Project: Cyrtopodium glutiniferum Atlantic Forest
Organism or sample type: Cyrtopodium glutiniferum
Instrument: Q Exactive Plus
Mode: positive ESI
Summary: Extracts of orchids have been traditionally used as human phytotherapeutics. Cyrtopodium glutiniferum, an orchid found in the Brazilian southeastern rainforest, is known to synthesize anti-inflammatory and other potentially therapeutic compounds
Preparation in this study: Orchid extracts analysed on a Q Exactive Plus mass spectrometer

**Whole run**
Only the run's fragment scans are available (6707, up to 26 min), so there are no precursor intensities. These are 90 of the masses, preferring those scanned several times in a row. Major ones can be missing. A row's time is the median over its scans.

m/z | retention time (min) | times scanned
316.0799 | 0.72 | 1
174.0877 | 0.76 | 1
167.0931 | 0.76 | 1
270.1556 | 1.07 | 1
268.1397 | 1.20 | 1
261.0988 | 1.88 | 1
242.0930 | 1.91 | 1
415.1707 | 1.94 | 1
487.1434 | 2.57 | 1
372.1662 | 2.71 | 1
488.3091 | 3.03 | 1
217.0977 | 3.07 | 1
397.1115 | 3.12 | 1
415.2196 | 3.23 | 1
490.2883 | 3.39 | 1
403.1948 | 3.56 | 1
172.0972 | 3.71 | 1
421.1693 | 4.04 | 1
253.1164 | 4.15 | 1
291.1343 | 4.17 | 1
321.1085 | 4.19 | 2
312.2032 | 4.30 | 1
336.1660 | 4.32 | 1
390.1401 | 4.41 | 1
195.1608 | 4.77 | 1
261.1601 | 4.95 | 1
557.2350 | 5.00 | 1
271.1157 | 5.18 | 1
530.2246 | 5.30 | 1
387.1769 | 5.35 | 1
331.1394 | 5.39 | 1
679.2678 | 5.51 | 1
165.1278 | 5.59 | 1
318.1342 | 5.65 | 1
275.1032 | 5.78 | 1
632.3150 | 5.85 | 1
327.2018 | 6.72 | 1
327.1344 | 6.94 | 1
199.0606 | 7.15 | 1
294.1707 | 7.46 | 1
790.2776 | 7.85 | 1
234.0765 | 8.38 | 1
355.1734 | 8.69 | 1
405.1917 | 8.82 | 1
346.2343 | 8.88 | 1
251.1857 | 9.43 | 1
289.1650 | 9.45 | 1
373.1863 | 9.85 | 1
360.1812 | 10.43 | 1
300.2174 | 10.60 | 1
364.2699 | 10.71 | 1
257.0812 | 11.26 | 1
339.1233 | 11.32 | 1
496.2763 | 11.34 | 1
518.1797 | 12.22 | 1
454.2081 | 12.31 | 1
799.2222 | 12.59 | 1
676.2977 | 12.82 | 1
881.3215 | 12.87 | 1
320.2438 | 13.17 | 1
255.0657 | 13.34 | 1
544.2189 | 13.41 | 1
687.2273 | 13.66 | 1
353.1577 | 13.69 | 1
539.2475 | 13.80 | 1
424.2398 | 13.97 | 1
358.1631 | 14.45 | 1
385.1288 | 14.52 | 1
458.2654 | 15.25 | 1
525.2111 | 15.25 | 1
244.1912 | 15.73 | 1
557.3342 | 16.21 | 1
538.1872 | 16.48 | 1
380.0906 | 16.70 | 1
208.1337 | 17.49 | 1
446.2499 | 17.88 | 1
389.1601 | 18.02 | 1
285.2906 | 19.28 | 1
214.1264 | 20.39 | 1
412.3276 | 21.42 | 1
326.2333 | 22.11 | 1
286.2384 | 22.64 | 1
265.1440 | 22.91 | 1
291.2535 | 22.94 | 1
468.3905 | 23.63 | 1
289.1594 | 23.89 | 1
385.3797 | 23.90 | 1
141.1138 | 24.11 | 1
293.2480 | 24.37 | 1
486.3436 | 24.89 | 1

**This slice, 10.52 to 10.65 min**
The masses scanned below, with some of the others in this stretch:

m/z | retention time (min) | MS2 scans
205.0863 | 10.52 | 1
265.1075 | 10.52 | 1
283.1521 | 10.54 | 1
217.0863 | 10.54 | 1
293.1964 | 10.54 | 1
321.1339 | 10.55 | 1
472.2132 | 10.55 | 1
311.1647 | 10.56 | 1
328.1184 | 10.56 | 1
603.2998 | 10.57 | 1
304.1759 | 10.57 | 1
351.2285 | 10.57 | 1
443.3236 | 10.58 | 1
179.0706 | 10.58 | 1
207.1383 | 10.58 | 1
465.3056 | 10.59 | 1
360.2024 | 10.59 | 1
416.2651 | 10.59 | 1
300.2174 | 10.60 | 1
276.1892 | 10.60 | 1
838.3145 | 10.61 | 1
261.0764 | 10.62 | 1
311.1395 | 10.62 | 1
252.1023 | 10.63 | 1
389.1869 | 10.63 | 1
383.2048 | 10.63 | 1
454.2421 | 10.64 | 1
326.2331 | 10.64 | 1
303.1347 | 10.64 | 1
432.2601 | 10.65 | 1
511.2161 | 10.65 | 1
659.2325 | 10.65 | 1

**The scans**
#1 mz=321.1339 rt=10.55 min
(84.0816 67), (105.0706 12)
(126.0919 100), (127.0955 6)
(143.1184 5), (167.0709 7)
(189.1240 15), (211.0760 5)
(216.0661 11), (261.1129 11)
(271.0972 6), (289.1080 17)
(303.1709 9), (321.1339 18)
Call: Precursor loses CH4O to 289.1080, C2H4O2 to 261.1129. Low-mass fragments fit 143.1184 C7H15N2O+, 126.0919 C7H12NO+, 105.0706 C8H9+, 84.0816 C5H10N+. Often a marker: 84.0816 (lysine or pipecolate immonium); isomers are possible. No confident formula. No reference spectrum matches.

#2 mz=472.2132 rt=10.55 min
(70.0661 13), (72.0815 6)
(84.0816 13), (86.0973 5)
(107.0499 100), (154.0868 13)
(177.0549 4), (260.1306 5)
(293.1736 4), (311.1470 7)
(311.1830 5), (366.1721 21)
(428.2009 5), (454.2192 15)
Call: Low-mass fragments fit 154.0868 C8H12NO2+, 107.0499 C7H7O+, 84.0816 C5H10N+, 72.0815 C4H10N+. No confident formula. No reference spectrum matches.

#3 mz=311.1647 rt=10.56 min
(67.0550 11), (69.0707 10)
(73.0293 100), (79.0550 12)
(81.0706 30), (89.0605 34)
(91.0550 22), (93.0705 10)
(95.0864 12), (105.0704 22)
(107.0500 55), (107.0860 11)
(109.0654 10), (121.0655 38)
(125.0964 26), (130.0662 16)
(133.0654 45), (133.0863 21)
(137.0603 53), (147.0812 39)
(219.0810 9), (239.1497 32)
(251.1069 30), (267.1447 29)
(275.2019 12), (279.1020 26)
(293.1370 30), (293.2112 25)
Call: Ion formula C20H23O3+; adduct and structure open. Confidence 1.00.
Fragment ions:
m/z 67.0550 C5H7+
m/z 69.0707 C5H9+
m/z 73.0293 C3H5O2+
m/z 79.0550 C6H7+
m/z 81.0706 C6H9+
m/z 91.0550 C7H7+
m/z 93.0705 C7H9+
m/z 95.0864 C7H11+
m/z 105.0704 C8H9+
m/z 107.0500 C7H7O+
m/z 107.0860 C8H11+
m/z 109.0654 C7H9O+
m/z 121.0655 C8H9O+ (C12H14O2 lost)
m/z 125.0964 C8H13O+ (C12H10O2 lost)
m/z 133.0654 C9H9O+ (C11H14O2 lost)
m/z 137.0603 C8H9O2+ (C12H14O lost)
m/z 147.0812 C10H11O+ (C10H12O2 lost)

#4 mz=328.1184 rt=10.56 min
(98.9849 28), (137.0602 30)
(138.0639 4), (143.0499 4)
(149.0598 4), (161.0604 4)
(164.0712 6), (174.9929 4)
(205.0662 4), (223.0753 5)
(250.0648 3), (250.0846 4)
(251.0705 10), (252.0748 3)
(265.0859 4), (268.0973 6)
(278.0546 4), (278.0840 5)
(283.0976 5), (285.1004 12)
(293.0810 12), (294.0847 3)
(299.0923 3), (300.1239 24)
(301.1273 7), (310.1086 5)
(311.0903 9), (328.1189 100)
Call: Best ion formula, uncertain: C18H18NO5+. Confidence 0.82.
Fragment ions:
m/z 137.0602 C8H9O2+ (C10H9NO3 lost)
m/z 143.0499 C10H7O+ (C8H11NO4 lost)
m/z 149.0598 C9H9O2+ (C9H9NO3 lost)
m/z 161.0604 C10H9O2+ (C8H9NO3 lost)
m/z 164.0712 C9H10NO2+ (C9H8O3 lost)
m/z 205.0662 C15H9O+ (C3H9NO4 lost)
m/z 250.0648 C16H10O3+•
m/z 250.0846 C13H14O5+•
m/z 283.0976 C17H15O4+ (CH3NO lost)
m/z 285.1004 C16H15NO4+•
m/z 299.0923 C17H15O5+ (CH3N lost)
m/z 300.1239 C17H18NO4+ (CO lost)
m/z 310.1086 C18H16NO4+ (H2O lost)
m/z 328.1189 precursor

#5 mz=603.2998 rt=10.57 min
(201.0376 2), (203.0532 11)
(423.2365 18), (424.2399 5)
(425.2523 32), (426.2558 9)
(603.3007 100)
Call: Likely formula C27H48O13 ([M+Na]+, ion C27H48NaO13+). Confidence 0.96.
Fragment ions:
m/z 201.0376 C6H10NaO6+
m/z 203.0532 C6H12NaO6+
m/z 423.2365 C21H36NaO7+ (C6H12O6 lost)
m/z 425.2523 C21H38NaO7+ (C6H10O6 lost)
m/z 603.3007 precursor
Ranked candidates for C27H48O13 [M+Na]+:
C=CC(C)(CCC=C(C)CCC(OC1OC(CO)C(O)C(O)C1O)C(C)(C)O)OC1OC(CO)C(O)C(O)C1O (in silico): 0.13
C=CC(C)(CCC=C(C)CCC(O)C(C)(C)OC1OC(CO)C(O)C(O)C1O)OC1OC(CO)C(O)C(O)C1O (in silico): 0.05
not listed: 0.82

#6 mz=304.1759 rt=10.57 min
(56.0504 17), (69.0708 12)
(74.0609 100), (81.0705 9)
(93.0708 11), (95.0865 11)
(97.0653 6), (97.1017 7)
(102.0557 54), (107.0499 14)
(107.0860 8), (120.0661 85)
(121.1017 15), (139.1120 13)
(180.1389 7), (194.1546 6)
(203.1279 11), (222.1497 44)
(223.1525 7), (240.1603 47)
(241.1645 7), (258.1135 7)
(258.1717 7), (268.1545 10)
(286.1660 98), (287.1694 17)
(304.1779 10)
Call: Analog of 3-hydroxynonanoyl threonine (CCCCCCC(O)CC(=O)NC(C(=O)O)C(C)O); mass difference +27.9949, +CO. That gives C14H25NO6 ([M+H]+). The formula is firmer than the structure.
Fragment ions:
m/z 56.0504 C3H6N+
m/z 69.0708 C5H9+
m/z 74.0609 C3H8NO+
m/z 81.0705 C6H9+
m/z 93.0708 C7H9+
m/z 95.0865 C7H11+
m/z 97.0653 C6H9O+
m/z 97.1017 C7H13+
m/z 102.0557 C4H8NO2+
m/z 107.0499 C7H7O+
m/z 120.0661 C4H10NO3+ (C10H16O3 lost)
m/z 121.1017 C9H13+ (C5H13NO6 lost)
m/z 139.1120 C9H15O+ (C5H11NO5 lost)
m/z 240.1603 C13H22NO3+ (CH2O2 + H2O lost)
m/z 258.1717 C13H24NO4+ (CH2O2 lost)
m/z 286.1660 C14H24NO5+ (H2O lost)
m/z 304.1779 precursor

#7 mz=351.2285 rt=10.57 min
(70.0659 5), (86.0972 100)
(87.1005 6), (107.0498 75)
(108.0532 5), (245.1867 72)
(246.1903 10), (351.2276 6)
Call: Likely formula C19H30N2O4 ([M+H]+, ion C19H31N2O4+). Confidence 0.99. Class: Carboxylic acids and derivatives.
Fragment ions:
m/z 70.0659 C4H8N+
m/z 86.0972 C5H12N+
m/z 107.0498 C7H7O+
m/z 245.1867 C12H25N2O3+ (C7H6O lost)
m/z 351.2276 precursor

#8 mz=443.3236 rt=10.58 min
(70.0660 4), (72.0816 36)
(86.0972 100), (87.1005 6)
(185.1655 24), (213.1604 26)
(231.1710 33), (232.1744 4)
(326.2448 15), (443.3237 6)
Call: Likely formula C22H42N4O5 ([M+H]+, ion C22H43N4O5+). Confidence 0.98. Class: Polypeptides.
Fragment ions:
m/z 70.0660 C4H8N+
m/z 72.0816 C4H10N+
m/z 86.0972 C5H12N+
m/z 185.1655 C10H21N2O+
m/z 213.1604 C11H21N2O2+
m/z 231.1710 C11H23N2O3+
m/z 326.2448 C17H32N3O3+ (C5H11NO2 lost)
m/z 443.3237 precursor
Ranked candidates for C22H42N4O5 [M+H]+:
CC(C)CC(NC(=O)C(NC(=O)C(CC(C)C)NC(=O)C(N)C(C)C)C(C)C)C(=O)O: 0.11
not listed: 0.89

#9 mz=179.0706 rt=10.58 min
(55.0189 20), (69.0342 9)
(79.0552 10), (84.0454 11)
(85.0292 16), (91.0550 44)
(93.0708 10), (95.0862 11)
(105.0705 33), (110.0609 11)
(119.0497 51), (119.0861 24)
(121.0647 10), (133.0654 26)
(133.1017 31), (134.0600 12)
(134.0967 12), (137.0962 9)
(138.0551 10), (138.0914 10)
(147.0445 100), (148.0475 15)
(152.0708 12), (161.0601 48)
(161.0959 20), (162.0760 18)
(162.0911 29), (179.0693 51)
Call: Precursor loses H2O to 161.0601, CH4O to 147.0445, C2H4O2 to 119.0497, C2H2O3 to 105.0705. Low-mass fragments fit 119.0861 C9H11+, 110.0609 C6H8NO+, 105.0705 C8H9+, 93.0708 C7H9+, 91.0550 C7H7+, 85.0292 C4H5O2+, 69.0342 C4H5O+. Often a marker: 91.0550 (benzyl or tropylium); isomers are possible. No confident formula. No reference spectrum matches.

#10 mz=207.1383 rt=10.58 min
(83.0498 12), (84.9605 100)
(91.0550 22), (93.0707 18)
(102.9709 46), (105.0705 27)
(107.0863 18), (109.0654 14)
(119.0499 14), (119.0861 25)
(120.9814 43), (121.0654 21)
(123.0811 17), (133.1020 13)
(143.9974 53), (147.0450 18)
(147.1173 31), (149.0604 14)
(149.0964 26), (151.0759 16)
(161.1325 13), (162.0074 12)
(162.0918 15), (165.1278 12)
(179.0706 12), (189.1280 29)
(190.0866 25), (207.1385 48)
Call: Ion formula C13H19O2+; adduct and structure open. Confidence 0.95.
Fragment ions:
m/z 83.0498 C5H7O+ (C8H12O lost)
m/z 91.0550 C7H7+ (C6H12O2 lost)
m/z 93.0707 C7H9+ (C6H10O2 lost)
m/z 105.0705 C8H9+ (C5H10O2 lost)
m/z 107.0863 C8H11+ (C5H8O2 lost)
m/z 109.0654 C7H9O+ (C6H10O lost)
m/z 119.0499 C8H7O+ (C5H12O lost)
m/z 119.0861 C9H11+ (C4H8O2 lost)
m/z 121.0654 C8H9O+ (C5H10O lost)
m/z 123.0811 C8H11O+ (C5H8O lost)
m/z 133.1020 C10H13+ (C3H6O2 lost)
m/z 147.1173 C11H15+ (C2H4O2 lost)
m/z 149.0604 C9H9O2+ (C4H10 lost)
m/z 149.0964 C10H13O+ (C3H6O lost)
m/z 151.0759 C9H11O2+ (C4H8 lost)
m/z 161.1325 C12H17+ (CH2O2 lost)
m/z 165.1278 C11H17O+ (C2H2O lost)
m/z 189.1280 C13H17O+ (H2O lost)
m/z 207.1385 precursor

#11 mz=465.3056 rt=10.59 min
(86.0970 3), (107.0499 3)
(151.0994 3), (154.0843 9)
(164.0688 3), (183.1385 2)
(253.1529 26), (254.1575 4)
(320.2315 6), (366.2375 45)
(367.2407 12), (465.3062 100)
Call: Elutes with scan 8, and together they fit one molecule, C22H42N4O5, as [M+H]+ there and [M+Na]+ here. So this ion is probably C22H42N4NaO5+.
Fragment ions:
m/z 86.0970 C5H12N+
m/z 107.0499 C7H7O+
m/z 151.0994 C7H11N4+
m/z 154.0843 C6H13NNaO2+
m/z 164.0688 C7H11NNaO2+
m/z 183.1385 C11H19O2+
m/z 366.2375 C17H33N3NaO4+ (C5H9NO lost)
m/z 465.3062 precursor

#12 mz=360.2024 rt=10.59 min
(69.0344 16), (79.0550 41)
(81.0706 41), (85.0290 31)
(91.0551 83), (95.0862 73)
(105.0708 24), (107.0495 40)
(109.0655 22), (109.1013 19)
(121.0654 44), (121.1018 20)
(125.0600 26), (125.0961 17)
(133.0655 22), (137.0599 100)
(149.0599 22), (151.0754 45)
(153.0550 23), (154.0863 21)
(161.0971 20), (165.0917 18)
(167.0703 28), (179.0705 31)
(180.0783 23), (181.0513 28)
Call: Best ion formula, uncertain: C17H30NO7+. Confidence 0.87.
Fragment ions:
m/z 69.0344 C4H5O+
m/z 79.0550 C6H7+
m/z 81.0706 C6H9+
m/z 85.0290 C4H5O2+
m/z 91.0551 C7H7+
m/z 95.0862 C7H11+
m/z 105.0708 C8H9+
m/z 107.0495 C7H7O+
m/z 109.0655 C7H9O+
m/z 109.1013 C8H13+
m/z 121.0654 C8H9O+
m/z 121.1018 C9H13+
m/z 125.0600 C7H9O2+
m/z 125.0961 C8H13O+
m/z 133.0655 C9H9O+
m/z 137.0599 C8H9O2+
m/z 149.0599 C9H9O2+
m/z 151.0754 C9H11O2+
m/z 153.0550 C8H9O3+
m/z 154.0863 C8H12NO2+
m/z 161.0971 C11H13O+
m/z 165.0917 C10H13O2+ (C7H17NO5 lost)
m/z 167.0703 C9H11O3+ (C8H19NO4 lost)
m/z 179.0705 C10H11O3+
m/z 180.0783 C10H12O3+•
m/z 181.0513 C9H9O4+

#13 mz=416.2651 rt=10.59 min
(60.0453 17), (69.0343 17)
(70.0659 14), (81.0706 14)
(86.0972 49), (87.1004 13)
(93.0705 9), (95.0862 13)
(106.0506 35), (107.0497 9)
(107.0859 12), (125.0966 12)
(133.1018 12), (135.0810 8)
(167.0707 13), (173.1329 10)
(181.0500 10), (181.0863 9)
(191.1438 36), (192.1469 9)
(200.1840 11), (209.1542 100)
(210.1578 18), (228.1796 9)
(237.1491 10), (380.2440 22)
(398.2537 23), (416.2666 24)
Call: Likely formula C21H37NO7 ([M+H]+, ion C21H38NO7+). Confidence 0.83.
Fragment ions:
m/z 60.0453 C2H6NO+
m/z 69.0343 C4H5O+
m/z 70.0659 C4H8N+
m/z 81.0706 C6H9+
m/z 86.0972 C5H12N+
m/z 93.0705 C7H9+
m/z 95.0862 C7H11+
m/z 106.0506 C3H8NO3+
m/z 107.0497 C7H7O+
m/z 107.0859 C8H11+
m/z 125.0966 C8H13O+
m/z 133.1018 C10H13+
m/z 135.0810 C9H11O+
m/z 167.0707 C9H11O3+
m/z 173.1329 C13H17+
m/z 181.0500 C9H9O4+
m/z 181.0863 C10H13O3+
m/z 191.1438 C13H19O+
m/z 209.1542 C13H21O2+
m/z 237.1491 C14H21O3+ (C7H17NO4 lost)
m/z 416.2666 precursor

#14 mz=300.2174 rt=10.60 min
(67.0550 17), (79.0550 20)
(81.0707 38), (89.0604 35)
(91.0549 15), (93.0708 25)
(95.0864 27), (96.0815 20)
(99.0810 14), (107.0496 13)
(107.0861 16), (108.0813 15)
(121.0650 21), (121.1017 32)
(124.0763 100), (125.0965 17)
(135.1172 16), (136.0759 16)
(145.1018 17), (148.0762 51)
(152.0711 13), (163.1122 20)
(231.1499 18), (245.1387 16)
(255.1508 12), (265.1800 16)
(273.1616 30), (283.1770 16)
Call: Ion formula C16H30NO4+; adduct and structure open. Confidence 0.99.
Fragment ions:
m/z 67.0550 C5H7+
m/z 79.0550 C6H7+
m/z 81.0707 C6H9+
m/z 91.0549 C7H7+
m/z 93.0708 C7H9+
m/z 95.0864 C7H11+
m/z 99.0810 C6H11O+
m/z 107.0496 C7H7O+
m/z 107.0861 C8H11+ (C8H19NO4 lost)
m/z 121.0650 C8H9O+
m/z 121.1017 C9H13+ (C7H17NO4 lost)
m/z 125.0965 C8H13O+ (C8H17NO3 lost)
m/z 135.1172 C10H15+ (C6H15NO4 lost)
m/z 145.1018 C11H13+
m/z 152.0711 C8H10NO2+
m/z 163.1122 C11H15O+

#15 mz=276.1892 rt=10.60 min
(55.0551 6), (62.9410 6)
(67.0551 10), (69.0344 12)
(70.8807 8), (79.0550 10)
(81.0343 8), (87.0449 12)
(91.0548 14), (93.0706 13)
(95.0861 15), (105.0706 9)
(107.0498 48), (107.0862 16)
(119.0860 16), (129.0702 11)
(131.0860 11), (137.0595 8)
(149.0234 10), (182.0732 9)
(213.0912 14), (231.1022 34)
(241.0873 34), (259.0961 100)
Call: Best ion formula, uncertain: C14H27O5+. What was isolated is the M+1 isotope of that ion.

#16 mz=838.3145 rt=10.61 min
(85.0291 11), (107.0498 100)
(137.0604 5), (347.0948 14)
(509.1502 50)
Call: Low-mass fragments fit 137.0604 C8H9O2+, 107.0498 C7H7O+, 85.0291 C4H5O2+. No confident formula. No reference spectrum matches.

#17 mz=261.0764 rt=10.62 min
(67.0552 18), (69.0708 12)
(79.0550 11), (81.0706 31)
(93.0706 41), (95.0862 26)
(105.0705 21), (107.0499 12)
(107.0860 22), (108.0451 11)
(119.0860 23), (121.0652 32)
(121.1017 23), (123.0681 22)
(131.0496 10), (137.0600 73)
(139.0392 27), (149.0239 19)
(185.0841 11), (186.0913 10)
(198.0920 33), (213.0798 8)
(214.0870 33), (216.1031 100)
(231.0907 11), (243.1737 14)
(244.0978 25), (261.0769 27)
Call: Ion formula C14H13O5+; adduct and structure open. This ion alone may not settle the call.

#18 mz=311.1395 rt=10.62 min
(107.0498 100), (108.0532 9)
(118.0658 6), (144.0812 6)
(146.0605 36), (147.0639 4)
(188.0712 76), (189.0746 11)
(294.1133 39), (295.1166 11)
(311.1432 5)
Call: Level 3: C18H18N2O3 | [M+H]+ | O=C(O)C(Cc1c[nH]c2ccccc12)NCc1ccccc1O or isomer.
Fragment ions:
m/z 107.0498 C7H7O+
m/z 118.0658 C8H8N+ (C10H11NO3 lost)
m/z 144.0812 C10H10N+ (C8H9NO3 lost)
m/z 146.0605 C9H8NO+ (C9H11NO2 lost)
m/z 188.0712 C11H10NO2+ (C7H9NO lost)
m/z 294.1133 C18H16NO3+ (NH3 lost)
m/z 311.1432 precursor

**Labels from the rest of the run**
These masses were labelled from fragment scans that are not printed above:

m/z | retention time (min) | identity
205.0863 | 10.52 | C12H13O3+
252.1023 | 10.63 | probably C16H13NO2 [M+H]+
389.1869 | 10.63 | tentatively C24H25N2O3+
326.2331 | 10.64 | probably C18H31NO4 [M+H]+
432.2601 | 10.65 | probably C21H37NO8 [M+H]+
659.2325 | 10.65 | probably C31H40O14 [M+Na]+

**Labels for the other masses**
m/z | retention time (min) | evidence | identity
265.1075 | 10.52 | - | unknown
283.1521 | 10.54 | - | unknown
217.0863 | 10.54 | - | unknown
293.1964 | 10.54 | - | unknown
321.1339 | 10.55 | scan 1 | unknown
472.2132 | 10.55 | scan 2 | unknown
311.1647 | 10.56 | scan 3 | C20H23O3+
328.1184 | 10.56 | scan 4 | tentatively C18H18NO5+
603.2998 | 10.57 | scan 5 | probably C27H48O13 [M+Na]+
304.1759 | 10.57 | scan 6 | probably C14H25NO6 [M+H]+
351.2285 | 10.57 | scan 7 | probably C19H30N2O4 [M+H]+
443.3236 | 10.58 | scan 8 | probably C22H42N4O5 [M+H]+
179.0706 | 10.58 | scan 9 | unknown
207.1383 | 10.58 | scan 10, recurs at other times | C13H19O2+ (perhaps background, or a peak's tail)
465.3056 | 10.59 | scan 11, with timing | probably [M+Na]+ of the molecule that gives 443.3236 (C22H42N4O5)
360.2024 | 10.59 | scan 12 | tentatively C17H30NO7+
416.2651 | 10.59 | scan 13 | probably C21H37NO7 [M+H]+
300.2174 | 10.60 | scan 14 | C16H30NO4+
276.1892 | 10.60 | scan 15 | perhaps an isotope peak of C14H27O5+
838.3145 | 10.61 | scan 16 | unknown
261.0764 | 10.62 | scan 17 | probably C14H13O5+
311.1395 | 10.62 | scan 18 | tentatively O=C(O)C(Cc1c[nH]c2ccccc12)NCc1ccccc1O or an isomer, C18H18N2O3 [M+H]+
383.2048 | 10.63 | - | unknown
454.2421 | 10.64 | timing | probably [M+Na]+ of the molecule that gives 432.2601 (C21H37NO8)
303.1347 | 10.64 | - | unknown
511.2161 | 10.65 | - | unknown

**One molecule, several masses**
- At 10.58 min, 2 masses probably come from one molecule, C22H42N4O5: 443.3236 [M+H]+ and 465.3056 [M+Na]+.
- At 10.65 min, 2 masses probably come from one molecule, C21H37NO8: 432.2601 [M+H]+ and 454.2421 [M+Na]+.